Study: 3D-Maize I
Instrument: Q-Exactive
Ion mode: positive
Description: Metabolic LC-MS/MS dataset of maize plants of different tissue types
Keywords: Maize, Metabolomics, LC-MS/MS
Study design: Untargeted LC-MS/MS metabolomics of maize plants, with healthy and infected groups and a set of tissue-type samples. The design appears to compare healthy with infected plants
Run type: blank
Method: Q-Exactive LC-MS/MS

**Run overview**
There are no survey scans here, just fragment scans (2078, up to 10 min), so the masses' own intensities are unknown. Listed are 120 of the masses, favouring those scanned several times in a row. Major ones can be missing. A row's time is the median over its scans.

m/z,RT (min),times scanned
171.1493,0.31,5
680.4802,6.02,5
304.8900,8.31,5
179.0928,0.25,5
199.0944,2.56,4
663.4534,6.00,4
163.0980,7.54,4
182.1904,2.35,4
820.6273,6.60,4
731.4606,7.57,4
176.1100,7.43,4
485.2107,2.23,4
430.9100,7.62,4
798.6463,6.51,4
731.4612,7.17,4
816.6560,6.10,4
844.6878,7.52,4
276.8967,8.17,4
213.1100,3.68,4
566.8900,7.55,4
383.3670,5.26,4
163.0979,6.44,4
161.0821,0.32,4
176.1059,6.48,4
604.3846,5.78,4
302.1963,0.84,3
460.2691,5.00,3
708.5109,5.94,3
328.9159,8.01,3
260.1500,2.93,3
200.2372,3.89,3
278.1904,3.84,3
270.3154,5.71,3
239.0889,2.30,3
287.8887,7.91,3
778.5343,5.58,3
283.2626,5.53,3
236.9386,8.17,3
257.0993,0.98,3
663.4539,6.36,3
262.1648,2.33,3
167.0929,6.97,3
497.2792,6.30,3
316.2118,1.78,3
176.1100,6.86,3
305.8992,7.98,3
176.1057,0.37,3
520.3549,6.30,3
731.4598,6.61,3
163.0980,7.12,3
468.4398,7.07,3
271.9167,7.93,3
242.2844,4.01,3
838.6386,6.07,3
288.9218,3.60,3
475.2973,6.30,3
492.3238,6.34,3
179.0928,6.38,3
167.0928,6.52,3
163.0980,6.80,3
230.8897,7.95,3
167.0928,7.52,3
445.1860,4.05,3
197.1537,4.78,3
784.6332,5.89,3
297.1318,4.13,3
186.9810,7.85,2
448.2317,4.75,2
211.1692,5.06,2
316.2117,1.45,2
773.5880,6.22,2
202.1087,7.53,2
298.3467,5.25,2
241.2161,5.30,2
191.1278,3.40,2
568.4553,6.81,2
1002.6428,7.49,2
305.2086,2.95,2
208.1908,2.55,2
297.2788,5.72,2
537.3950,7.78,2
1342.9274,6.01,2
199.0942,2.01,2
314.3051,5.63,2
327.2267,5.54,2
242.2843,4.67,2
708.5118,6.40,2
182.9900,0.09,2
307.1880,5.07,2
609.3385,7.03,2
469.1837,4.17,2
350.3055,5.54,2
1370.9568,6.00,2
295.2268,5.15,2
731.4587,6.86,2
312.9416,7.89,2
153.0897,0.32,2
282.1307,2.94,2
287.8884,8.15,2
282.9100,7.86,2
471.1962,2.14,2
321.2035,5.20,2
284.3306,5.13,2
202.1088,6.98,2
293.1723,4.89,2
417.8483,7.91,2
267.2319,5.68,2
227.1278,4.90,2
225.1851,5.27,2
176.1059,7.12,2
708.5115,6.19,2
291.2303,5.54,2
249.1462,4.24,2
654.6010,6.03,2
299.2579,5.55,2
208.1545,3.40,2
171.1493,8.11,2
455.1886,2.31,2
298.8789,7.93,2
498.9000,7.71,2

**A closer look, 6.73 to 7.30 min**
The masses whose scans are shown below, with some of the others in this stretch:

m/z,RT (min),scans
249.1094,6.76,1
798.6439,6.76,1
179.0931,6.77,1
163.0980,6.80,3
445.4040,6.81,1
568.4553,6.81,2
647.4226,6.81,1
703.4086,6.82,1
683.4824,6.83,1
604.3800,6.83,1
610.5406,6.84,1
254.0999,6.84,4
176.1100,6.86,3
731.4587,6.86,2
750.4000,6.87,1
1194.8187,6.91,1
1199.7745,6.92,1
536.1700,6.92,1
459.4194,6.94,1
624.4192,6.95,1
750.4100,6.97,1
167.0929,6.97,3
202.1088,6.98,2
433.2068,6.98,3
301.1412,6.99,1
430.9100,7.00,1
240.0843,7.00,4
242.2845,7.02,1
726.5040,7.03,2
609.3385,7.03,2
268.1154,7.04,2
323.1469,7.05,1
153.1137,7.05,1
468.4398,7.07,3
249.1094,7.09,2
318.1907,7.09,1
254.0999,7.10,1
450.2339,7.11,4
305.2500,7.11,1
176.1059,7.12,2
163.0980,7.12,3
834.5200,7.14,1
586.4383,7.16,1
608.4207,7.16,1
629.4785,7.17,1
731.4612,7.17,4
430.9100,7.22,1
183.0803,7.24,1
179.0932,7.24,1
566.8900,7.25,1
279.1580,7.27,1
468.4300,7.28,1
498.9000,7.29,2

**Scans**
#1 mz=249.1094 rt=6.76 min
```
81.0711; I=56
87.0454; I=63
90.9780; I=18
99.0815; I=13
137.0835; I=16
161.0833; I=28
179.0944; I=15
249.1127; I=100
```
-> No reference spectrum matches. No confident formula. Low-mass fragments fit 99.0815 C6H11O+, 87.0454 C4H7O2+, 81.0711 C6H9+.

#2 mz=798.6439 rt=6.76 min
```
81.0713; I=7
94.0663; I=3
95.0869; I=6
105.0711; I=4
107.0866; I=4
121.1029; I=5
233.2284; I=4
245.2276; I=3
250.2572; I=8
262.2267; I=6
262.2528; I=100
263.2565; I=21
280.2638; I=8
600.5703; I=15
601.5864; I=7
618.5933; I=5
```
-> A weak lead: HexCer 40:2;O3, C46H87NO9, [M+H]+.
Peak formulas, by exact mass:
  262.2528: C18H32N+
  280.2638: C18H34NO+

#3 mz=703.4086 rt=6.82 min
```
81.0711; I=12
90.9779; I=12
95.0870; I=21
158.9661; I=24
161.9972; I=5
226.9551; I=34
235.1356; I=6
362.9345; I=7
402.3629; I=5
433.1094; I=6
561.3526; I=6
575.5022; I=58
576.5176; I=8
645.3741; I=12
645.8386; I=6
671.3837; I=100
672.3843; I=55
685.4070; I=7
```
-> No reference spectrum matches. No confident formula. Neutral losses: CH4O to 671.3837. Low-mass fragments fit 81.0711 C6H9+.

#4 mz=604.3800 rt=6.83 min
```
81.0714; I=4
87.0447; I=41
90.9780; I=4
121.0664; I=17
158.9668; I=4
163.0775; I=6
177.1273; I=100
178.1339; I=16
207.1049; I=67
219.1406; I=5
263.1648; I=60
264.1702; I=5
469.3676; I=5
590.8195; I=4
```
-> Composition C34H54NO8+; not identified further.
Peak formulas, by exact mass:
  87.0447: C4H7O2+
  177.1273: C12H17O+
  207.1049: C15H13N+•
  263.1648: C16H23O3+
  469.3676: C31H49O3+

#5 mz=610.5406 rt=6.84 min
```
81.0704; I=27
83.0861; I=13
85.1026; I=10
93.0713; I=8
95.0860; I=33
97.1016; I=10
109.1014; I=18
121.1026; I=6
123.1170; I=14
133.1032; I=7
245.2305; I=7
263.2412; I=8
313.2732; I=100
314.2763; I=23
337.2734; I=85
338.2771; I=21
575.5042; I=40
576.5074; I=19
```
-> diacylglycerol; DG 16:0_18:2; C37H68O5; [M+NH4]+. Double-bond positions are not determined.
Peak formulas, by exact mass:
  81.0704: C6H9+
  83.0861: C6H11+
  95.0860: C7H11+
  97.1016: C7H13+
  109.1014: C8H13+
  121.1026: C9H13+
  123.1170: C9H15+
  313.2732: C19H37O3+
  337.2734: C21H37O3+
  575.5042: C37H67O4+ (H2O + NH3 lost)

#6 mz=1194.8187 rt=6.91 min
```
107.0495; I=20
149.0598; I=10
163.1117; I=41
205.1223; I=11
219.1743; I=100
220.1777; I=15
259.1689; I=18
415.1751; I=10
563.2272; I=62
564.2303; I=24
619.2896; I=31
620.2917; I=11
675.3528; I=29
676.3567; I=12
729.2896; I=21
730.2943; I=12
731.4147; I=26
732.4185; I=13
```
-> [M+NH4]+ of C73H108O12, probably Antioxidant 1010, CC(C)(C)c1cc(CCC(=O)OCC(COC(=O)CCc2cc(C(C)(C)C)c(O)c(C(C)(C)C)c2)(COC(=O)CCc2cc(C(C)(C)C)c(O)c(C(C)(C)C)c2)COC(=O)CCc2cc(C(C)(C)C)c(O)c(C(C)(C)C)c2)cc(C(C)(C)C)c1O.
Chance of each structure for C73H108O12 [M+NH4]+:
  Antioxidant 1010, CC(C)(C)c1cc(CCC(=O)OCC(COC(=O)CCc2cc(C(C)(C)C)c(O)c(C(C)(C)C)c2)(COC(=O)CCc2cc(C(C)(C)C)c(O)c(C(C)(C)C)c2)COC(=O)CCc2cc(C(C)(C)C)c(O)c(C(C)(C)C)c2)cc(C(C)(C)C)c1O: 0.83
  none of these: 0.17
Peak formulas, by exact mass:
  107.0495: C7H7O+ hydroxybenzyl
  149.0598: C9H9O2+
  163.1117: C11H15O+
  205.1223: C13H17O2+
  219.1743: C15H23O+ from *Cc1cc(C(C)(C)C)c(O)c(C(C)(C)C)c1
  259.1689: C17H23O2+
  415.1751: C23H27O7+
  675.3528: C40H51O9+
  729.2896: C41H45O12+
  731.4147: C44H59O9+

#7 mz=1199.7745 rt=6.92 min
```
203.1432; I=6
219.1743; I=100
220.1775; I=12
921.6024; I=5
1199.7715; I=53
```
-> Comes out with scan 6, and together they fit one molecule, C73H108O12, as [M+NH4]+ there and [M+Na]+ here. Antioxidant 1010, CC(C)(C)c1cc(CCC(=O)OCC(COC(=O)CCc2cc(C(C)(C)C)c(O)c(C(C)(C)C)c2)(COC(=O)CCc2cc(C(C)(C)C)c(O)c(C(C)(C)C)c2)COC(=O)CCc2cc(C(C)(C)C)c(O)c(C(C)(C)C)c2)cc(C(C)(C)C)c1O; C73H108O12, [M+Na]+. No standard was run.
Chance of each structure for C73H108O12 [M+Na]+:
  Antioxidant 1010, CC(C)(C)c1cc(CCC(=O)OCC(COC(=O)CCc2cc(C(C)(C)C)c(O)c(C(C)(C)C)c2)(COC(=O)CCc2cc(C(C)(C)C)c(O)c(C(C)(C)C)c2)COC(=O)CCc2cc(C(C)(C)C)c(O)c(C(C)(C)C)c2)cc(C(C)(C)C)c1O: 0.96
  none of these: 0.04
Peak formulas, by exact mass:
  203.1432: C14H19O+
  219.1743: C15H23O+ from *Cc1cc(C(C)(C)C)c(O)c(C(C)(C)C)c1
  921.6024: C60H82NaO6+
  1199.7715: C73H108NaO12+ (precursor)

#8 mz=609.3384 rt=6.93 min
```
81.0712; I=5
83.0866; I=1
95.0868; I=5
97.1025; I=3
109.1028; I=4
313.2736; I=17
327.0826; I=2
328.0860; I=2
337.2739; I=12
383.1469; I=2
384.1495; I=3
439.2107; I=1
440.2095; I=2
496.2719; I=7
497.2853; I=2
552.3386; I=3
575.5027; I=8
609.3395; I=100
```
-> Tentative composition C34H50NaO8+. A better scan would help confirm this.
Peak formulas, by exact mass:
  83.0866: C6H11+
  95.0868: C7H11+
  97.1025: C7H13+
  313.2736: C19H37O3+
  383.1469: C20H24NaO6+
  609.3395: C34H50NaO8+ (precursor)

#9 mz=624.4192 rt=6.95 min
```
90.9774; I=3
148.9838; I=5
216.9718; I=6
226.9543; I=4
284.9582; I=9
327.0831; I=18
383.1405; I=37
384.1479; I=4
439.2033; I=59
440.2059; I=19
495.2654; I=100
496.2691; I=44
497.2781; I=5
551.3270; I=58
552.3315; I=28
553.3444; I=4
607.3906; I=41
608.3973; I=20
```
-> Tentative composition C38H59NO4P+.
Chance of each structure for C38H55O4P [M+NH4]+:
  CC(C)(C)c1ccc(OP(=O)(Oc2ccc(C(C)(C)C)cc2C(C)(C)C)Oc2ccc(C(C)(C)C)cc2C(C)(C)C)cc1 (in silico): 0.17
  none of these: 0.83
Peak formulas, by exact mass:
  383.1405: C22H24O4P+
  439.2033: C26H32O4P+
  495.2654: C30H40O4P+
  551.3270: C34H48O4P+ (C4H11N lost)
  607.3906: C38H56O4P+ (NH3 lost)
  608.3973: C38H57O4P+•

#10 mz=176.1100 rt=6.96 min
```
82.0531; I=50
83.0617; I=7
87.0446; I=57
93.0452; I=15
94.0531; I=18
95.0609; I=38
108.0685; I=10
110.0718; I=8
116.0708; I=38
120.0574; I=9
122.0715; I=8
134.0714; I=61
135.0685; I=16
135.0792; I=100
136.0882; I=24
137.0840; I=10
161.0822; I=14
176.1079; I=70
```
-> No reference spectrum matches. No confident formula.

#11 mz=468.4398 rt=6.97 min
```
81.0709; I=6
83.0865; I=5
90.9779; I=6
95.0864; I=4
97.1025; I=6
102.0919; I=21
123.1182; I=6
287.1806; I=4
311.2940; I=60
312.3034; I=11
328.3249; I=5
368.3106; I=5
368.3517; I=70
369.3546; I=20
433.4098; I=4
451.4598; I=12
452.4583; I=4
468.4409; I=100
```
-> Tentatively CCCCCCCCCCCCCCCCCC(=O)OCCN1C(C)(C)CC(O)CC1(C)C or a related isomer (C29H57NO3, [M+H]+). Class: Fatty Acyls.
Peak formulas, by exact mass:
  81.0709: C6H9+
  83.0865: C6H11+
  95.0864: C7H11+
  97.1025: C7H13+
  102.0919: C5H12NO+
  123.1182: C9H15+
  311.2940: C20H39O2+
  368.3517: C23H46NO2+
  468.4409: C29H58NO3+ (precursor)

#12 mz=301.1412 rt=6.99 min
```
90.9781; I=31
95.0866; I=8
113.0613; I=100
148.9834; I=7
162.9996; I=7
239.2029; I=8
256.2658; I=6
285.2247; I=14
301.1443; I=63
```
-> Tentative composition C16H22NaO4+. This ion alone may not settle the call.

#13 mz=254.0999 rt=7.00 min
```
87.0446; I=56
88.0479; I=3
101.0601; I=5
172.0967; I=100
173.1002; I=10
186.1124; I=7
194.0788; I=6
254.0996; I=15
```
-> Tentatively 2-[acetyl(2-acetyloxyethyl)amino]ethyl acetate, CC(=O)OCCN(CCOC(C)=O)C(C)=O (C10H17NO5, [M+Na]+). Class: Carboxylic acids and derivatives.
Chance of each structure for C10H17NO5 [M+Na]+:
  2-[acetyl(2-acetyloxyethyl)amino]ethyl acetate, CC(=O)OCCN(CCOC(C)=O)C(C)=O: 0.65
  none of these: 0.35
Peak formulas, by exact mass:
  87.0446: C4H7O2+
  101.0601: C5H9O2+
  172.0967: C8H14NO3+ (C2H3NaO2 lost)
  186.1124: C9H16NO3+ (CHNaO2 lost)
  194.0788: C8H13NNaO3+ (C2H4O2 lost)
  254.0996: C10H17NNaO5+ (precursor)

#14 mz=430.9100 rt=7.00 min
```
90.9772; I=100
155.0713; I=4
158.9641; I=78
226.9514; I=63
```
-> Reads as salt cluster ion.

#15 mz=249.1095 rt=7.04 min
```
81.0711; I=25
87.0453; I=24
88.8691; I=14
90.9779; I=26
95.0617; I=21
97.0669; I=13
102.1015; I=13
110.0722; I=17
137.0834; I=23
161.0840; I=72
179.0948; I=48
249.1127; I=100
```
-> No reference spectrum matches. No confident formula. Low-mass fragments fit 95.0617 C5H7N2+, 87.0453 C4H7O2+, 81.0711 C6H9+.

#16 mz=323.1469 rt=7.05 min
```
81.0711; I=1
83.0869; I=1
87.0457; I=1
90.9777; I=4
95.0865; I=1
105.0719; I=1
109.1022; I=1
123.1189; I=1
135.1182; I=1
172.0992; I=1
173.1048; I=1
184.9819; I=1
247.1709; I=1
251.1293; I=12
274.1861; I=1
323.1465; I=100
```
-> Likely formula C15H24O6 ([M+Na]+, ion C15H24NaO6+).
Chance of each structure for C15H24O6 [M+Na]+:
  2-[2-(2-prop-2-enoyloxypropoxy)propoxy]propyl prop-2-enoate, C=CC(=O)OCC(C)OCC(C)OCC(C)OC(=O)C=C: 0.17
  3-[3-(3-prop-2-enoyloxypropoxy)propoxy]propyl prop-2-enoate, C=CC(=O)OCCCOCCCOCCCOC(=O)C=C: 0.05
  C=CC(=O)OCCOC(=O)CCCCCCCCC(=O)O (in silico): 0.05
  8-oxo-8-(4-prop-2-enoyloxybutoxy)octanoic acid, C=CC(=O)OCCCCOC(=O)CCCCCCC(=O)O: 0.04
  C=CC(=O)OC(C)COCC(C)OCC(C)OC(=O)C=C: 0.04
  none of these: 0.65
Peak formulas, by exact mass:
  81.0711: C6H9+
  95.0865: C7H11+
  109.1022: C8H13+
  135.1182: C10H15+
  251.1293: C14H19O4+
  323.1465: C15H24NaO6+ (precursor)

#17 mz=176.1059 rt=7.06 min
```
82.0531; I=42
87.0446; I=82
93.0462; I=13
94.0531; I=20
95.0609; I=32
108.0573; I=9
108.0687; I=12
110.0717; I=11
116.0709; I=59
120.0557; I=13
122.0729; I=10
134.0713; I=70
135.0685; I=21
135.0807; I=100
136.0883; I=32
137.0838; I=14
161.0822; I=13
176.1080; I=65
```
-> Tentative composition C11H14NO+.

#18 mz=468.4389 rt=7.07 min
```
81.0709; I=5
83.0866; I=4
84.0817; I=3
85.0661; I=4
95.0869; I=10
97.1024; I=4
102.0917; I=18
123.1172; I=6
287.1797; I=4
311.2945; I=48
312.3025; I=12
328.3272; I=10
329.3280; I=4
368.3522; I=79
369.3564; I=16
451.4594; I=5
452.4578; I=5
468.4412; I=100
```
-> Tentatively CCCCCCCCCCCCCCCCCC(=O)OCCN1C(C)(C)CC(O)CC1(C)C or a related isomer (C29H57NO3, [M+H]+). Class: Fatty Acyls.
Peak formulas, by exact mass:
  81.0709: C6H9+
  83.0866: C6H11+
  84.0817: C5H10N+
  85.0661: C5H9O+
  95.0869: C7H11+
  97.1024: C7H13+
  102.0917: C5H12NO+
  123.1172: C9H15+
  311.2945: C20H39O2+
  368.3522: C23H46NO2+
  468.4412: C29H58NO3+ (precursor)

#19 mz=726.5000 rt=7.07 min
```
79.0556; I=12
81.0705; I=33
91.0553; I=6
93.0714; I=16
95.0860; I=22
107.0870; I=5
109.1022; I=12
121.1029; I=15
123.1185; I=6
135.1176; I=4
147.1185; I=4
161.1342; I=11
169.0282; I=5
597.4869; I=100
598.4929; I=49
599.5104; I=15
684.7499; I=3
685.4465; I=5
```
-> Tentative composition C38H74NNaO8P+. This ion alone may not settle the call.
Peak formulas, by exact mass:
  81.0705: C6H9+
  91.0553: C7H7+
  95.0860: C7H11+
  109.1022: C8H13+

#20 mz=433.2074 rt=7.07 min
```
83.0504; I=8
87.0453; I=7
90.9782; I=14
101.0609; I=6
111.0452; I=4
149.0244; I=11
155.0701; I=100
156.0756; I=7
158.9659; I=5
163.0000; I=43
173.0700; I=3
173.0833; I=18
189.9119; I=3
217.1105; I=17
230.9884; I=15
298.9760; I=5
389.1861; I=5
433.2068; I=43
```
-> Tentatively 1,4,7,14,17,20-hexaoxacyclohexacosane-8,13,21,26-tetrone, O=C1CCCCC(=O)OCCOCCOC(=O)CCCCC(=O)OCCOCCO1 (C20H32O10, [M+H]+). Class: Carboxylic acids and derivatives. A better scan would help confirm this.
Chance of each structure for C20H32O10 [M+H]+:
  1,4,7,14,17,20-hexaoxacyclohexacosane-8,13,21,26-tetrone, O=C1CCCCC(=O)OCCOCCOC(=O)CCCCC(=O)OCCOCCO1: 0.59
  none of these: 0.41
Peak formulas, by exact mass:
  83.0504: C5H7O+
  87.0453: C4H7O2+
  101.0609: C5H9O2+
  149.0244: C8H5O3+
  155.0701: C8H11O3+
  433.2068: C20H33O10+ (precursor)

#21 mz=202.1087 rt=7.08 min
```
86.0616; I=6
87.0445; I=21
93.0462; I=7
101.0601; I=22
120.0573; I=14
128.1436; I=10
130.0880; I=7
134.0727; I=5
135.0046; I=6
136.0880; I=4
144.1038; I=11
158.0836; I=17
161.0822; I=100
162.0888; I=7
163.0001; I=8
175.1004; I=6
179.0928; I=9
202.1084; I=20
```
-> Composition C10H12N5+; not identified further. A better scan would help confirm this.
Peak formulas, by exact mass:
  134.0727: C7H8N3+ (C3H4N2 lost)
  136.0880: C7H10N3+ (C3H2N2 lost)
  161.0822: C8H9N4+ (C2H3N lost)
  202.1084: C10H12N5+ (precursor)

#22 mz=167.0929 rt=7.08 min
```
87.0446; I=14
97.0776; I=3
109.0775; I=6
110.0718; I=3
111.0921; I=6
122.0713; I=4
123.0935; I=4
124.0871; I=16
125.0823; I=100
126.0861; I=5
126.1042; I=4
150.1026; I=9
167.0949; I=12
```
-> Tentative composition C7H11N4O+. This spectrum alone may not be enough to confirm it.
Chance of each structure for C7H10N4O [M+H]+:
  CC(=O)Nc1nc(C)nc(C)n1 (in silico): 0.04
  CC(=O)Nc1nnc(C)c(C)n1 (in silico): 0.04
  N-[6-(methylamino)pyrimidin-4-yl]acetamide, CNc1cc(NC(C)=O)ncn1: 0.03
  none of these: 0.89
Peak formulas, by exact mass:
  111.0921: C6H11N2+ (CN2O lost)
  124.0871: C6H10N3+ (HNCO lost)
  125.0823: C5H9N4+ (C2H2O lost)
  167.0949: C7H11N4O+ (precursor)

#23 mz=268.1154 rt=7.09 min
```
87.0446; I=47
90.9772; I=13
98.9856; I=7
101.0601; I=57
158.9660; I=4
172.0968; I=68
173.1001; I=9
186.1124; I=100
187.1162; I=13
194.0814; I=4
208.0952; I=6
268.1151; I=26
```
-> Likely formula C11H19NO5 ([M+Na]+, ion C11H19NNaO5+). Class: Carboxylic acids and derivatives. This ion alone may not settle the call.
Peak formulas, by exact mass:
  87.0446: C4H7O2+
  101.0601: C5H9O2+
  172.0968: C8H14NO3+ (C3H5NaO2 lost)
  186.1124: C9H16NO3+ (C2H3NaO2 lost)
  208.0952: C9H15NNaO3+ (C2H4O2 lost)
  268.1151: C11H19NNaO5+ (precursor)

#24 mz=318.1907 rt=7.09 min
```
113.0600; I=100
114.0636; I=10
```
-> Likely formula C15H24O6 ([M+NH4]+, ion C15H28NO6+).
Chance of each structure for C15H24O6 [M+NH4]+:
  2-[2-(2-prop-2-enoyloxypropoxy)propoxy]propyl prop-2-enoate, C=CC(=O)OCC(C)OCC(C)OCC(C)OC(=O)C=C: 0.40
  C=CC(=O)OCC(C)OCC(C)OC(C)COC(=O)C=C: 0.13
  C=CC(=O)OC(C)COCC(C)OCC(C)OC(=O)C=C: 0.08
  C=CC(=O)OCC(C)OC(C)COCC(C)OC(=O)C=C: 0.03
  3-[3-(3-prop-2-enoyloxypropoxy)propoxy]propyl prop-2-enoate, C=CC(=O)OCCCOCCCOCCCOC(=O)C=C: 0.03
  none of these: 0.33
Peak formulas, by exact mass:
  113.0600: C6H9O2+

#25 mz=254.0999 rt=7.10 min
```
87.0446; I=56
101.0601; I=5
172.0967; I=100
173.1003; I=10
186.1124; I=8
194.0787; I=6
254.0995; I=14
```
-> Tentatively 2-[acetyl(2-acetyloxyethyl)amino]ethyl acetate, CC(=O)OCCN(CCOC(C)=O)C(C)=O (C10H17NO5, [M+Na]+). Class: Carboxylic acids and derivatives.
Chance of each structure for C10H17NO5 [M+Na]+:
  2-[acetyl(2-acetyloxyethyl)amino]ethyl acetate, CC(=O)OCCN(CCOC(C)=O)C(C)=O: 0.65
  none of these: 0.35
Peak formulas, by exact mass:
  87.0446: C4H7O2+
  101.0601: C5H9O2+
  172.0967: C8H14NO3+ (C2H3NaO2 lost)
  186.1124: C9H16NO3+ (CHNaO2 lost)
  194.0787: C8H13NNaO3+ (C2H4O2 lost)
  254.0995: C10H17NNaO5+ (precursor)

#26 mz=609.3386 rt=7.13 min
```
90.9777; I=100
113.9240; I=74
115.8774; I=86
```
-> Tentative composition C34H50NaO8+. A better scan would help confirm this.

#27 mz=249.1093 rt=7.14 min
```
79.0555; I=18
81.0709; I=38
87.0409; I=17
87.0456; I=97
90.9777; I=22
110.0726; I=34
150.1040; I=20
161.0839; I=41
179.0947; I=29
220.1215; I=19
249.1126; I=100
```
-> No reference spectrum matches. No confident formula. Low-mass fragments fit 81.0709 C6H9+, 79.0555 C6H7+.

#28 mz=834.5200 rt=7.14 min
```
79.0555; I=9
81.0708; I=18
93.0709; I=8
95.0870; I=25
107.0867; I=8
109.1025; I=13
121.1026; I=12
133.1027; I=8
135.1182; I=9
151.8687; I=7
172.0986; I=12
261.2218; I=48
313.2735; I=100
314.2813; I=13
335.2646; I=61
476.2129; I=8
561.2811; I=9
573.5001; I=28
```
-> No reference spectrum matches. No confident formula. Low-mass fragments fit 135.1182 C10H15+, 133.1027 C10H13+, 121.1026 C9H13+, 109.1025 C8H13+, 107.0867 C8H11+, 93.0709 C7H9+, 81.0708 C6H9+, 79.0555 C6H7+.

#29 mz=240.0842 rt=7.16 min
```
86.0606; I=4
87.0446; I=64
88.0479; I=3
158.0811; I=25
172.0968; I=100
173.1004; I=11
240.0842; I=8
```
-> Likely formula C9H15NO5 ([M+Na]+, ion C9H15NNaO5+). Class: Carboxylic acids and derivatives. This ion alone may not settle the call.
Peak formulas, by exact mass:
  87.0446: C4H7O2+
  158.0811: C7H12NO3+ (C2H3NaO2 lost)
  172.0968: C8H14NO3+ (CHNaO2 lost)
  240.0842: C9H15NNaO5+ (precursor)

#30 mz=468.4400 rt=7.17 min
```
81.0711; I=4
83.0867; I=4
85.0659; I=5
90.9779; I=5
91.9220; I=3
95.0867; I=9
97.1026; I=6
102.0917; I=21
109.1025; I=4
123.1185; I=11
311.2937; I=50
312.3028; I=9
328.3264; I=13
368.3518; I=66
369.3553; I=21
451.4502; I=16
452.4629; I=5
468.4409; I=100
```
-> Tentatively CCCCCCCCCCCCCCCCCC(=O)OCCN1C(C)(C)CC(O)CC1(C)C or a related isomer (C29H57NO3, [M+H]+). Class: Fatty Acyls.
Peak formulas, by exact mass:
  81.0711: C6H9+
  83.0867: C6H11+
  85.0659: C5H9O+
  95.0867: C7H11+
  102.0917: C5H12NO+
  109.1025: C8H13+
  311.2937: C20H39O2+
  368.3518: C23H46NO2+
  468.4409: C29H58NO3+ (precursor)

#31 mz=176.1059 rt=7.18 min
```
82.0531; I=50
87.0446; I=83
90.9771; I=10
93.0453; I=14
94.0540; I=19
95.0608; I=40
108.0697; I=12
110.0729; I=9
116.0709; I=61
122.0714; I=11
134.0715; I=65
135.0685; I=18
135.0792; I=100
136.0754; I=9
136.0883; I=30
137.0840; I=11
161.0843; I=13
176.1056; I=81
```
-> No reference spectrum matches. No confident formula. Low-mass fragments fit 122.0714 C6H8N3+.

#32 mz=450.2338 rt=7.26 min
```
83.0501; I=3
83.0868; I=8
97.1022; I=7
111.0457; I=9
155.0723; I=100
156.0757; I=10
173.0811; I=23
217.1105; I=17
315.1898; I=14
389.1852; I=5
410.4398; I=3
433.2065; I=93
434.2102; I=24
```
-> Tentative composition C20H36NO10+. This ion alone may not settle the call.

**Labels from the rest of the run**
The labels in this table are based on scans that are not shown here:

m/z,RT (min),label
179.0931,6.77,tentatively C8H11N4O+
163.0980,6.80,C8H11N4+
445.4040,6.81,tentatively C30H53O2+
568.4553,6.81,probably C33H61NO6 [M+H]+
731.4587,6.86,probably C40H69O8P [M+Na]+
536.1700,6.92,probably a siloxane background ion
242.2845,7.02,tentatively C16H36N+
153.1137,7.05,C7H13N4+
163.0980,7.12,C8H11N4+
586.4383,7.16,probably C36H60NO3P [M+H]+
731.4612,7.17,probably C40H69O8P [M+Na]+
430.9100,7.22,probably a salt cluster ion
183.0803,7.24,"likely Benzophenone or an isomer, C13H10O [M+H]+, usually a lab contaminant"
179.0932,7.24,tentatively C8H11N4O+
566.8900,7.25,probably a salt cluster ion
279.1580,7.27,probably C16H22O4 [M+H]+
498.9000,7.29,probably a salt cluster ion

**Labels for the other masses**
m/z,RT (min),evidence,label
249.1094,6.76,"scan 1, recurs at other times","unknown (perhaps background, or a peak's tail)"
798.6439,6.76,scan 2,"tentatively HexCer 40:2;O3, C46H87NO9 [M+H]+"
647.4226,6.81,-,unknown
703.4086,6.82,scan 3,unknown
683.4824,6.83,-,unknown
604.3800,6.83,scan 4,C34H54NO8+
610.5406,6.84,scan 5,"DG 16:0_18:2, C37H68O5 [M+NH4]+"
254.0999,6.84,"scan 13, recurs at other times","tentatively 2-[acetyl(2-acetyloxyethyl)amino]ethyl acetate, C10H17NO5 [M+Na]+, usually a lab contaminant (perhaps background, or a peak's tail)"
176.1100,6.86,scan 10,unknown
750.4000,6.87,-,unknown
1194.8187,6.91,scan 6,"likely Antioxidant 1010, C73H108O12 [M+NH4]+, usually a lab contaminant"
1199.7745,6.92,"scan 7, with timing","probably [M+Na]+ of the molecule that gives 1194.8187 (likely Antioxidant 1010), usually a lab contaminant"
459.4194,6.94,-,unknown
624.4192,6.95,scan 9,tentatively C38H59NO4P+
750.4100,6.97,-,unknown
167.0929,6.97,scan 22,tentatively C7H11N4O+
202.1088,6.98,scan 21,probably C10H12N5+
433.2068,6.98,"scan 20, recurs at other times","tentatively 1,4,7,14,17,20-hexaoxacyclohexacosane-8,13,21,26-tetrone, C20H32O10 [M+H]+, usually a lab contaminant (perhaps background, or a peak's tail)"
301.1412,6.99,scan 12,tentatively C16H22NaO4+
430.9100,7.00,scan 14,probably a salt cluster ion
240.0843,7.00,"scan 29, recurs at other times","probably C9H15NO5 [M+Na]+ (perhaps background, or a peak's tail)"
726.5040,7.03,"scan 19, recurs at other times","tentatively C38H74NNaO8P+ (perhaps background, or a peak's tail)"
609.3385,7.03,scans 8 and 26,tentatively C34H50NaO8+
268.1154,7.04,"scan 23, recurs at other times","probably C11H19NO5 [M+Na]+ (perhaps background, or a peak's tail)"
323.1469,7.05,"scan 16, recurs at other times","probably C15H24O6 [M+Na]+ (perhaps background, or a peak's tail)"
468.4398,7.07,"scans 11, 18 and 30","tentatively CCCCCCCCCCCCCCCCCC(=O)OCCN1C(C)(C)CC(O)CC1(C)C or an isomer, C29H57NO3 [M+H]+, usually a lab contaminant"
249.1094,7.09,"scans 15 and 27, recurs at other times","unknown (perhaps background, or a peak's tail)"
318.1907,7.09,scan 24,probably C15H24O6 [M+NH4]+
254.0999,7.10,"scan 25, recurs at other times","tentatively 2-[acetyl(2-acetyloxyethyl)amino]ethyl acetate, C10H17NO5 [M+Na]+, usually a lab contaminant (perhaps background, or a peak's tail)"
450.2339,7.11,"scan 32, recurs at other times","tentatively C20H36NO10+ (perhaps background, or a peak's tail)"
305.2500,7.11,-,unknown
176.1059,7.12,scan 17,tentatively C11H14NO+
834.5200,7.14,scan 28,unknown
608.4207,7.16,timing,probably [M+Na]+ of the molecule that gives 586.4383 (C36H60NO3P)
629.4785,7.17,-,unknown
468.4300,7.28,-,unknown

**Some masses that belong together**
- At 6.91 min, 2 masses probably come from one molecule, likely Antioxidant 1010 (C73H108O12), usually a lab contaminant: 1194.8187 [M+NH4]+ and 1199.7745 [M+Na]+.
- At 7.16 min, 2 masses probably come from one molecule, C36H60NO3P: 586.4383 [M+H]+ and 608.4207 [M+Na]+.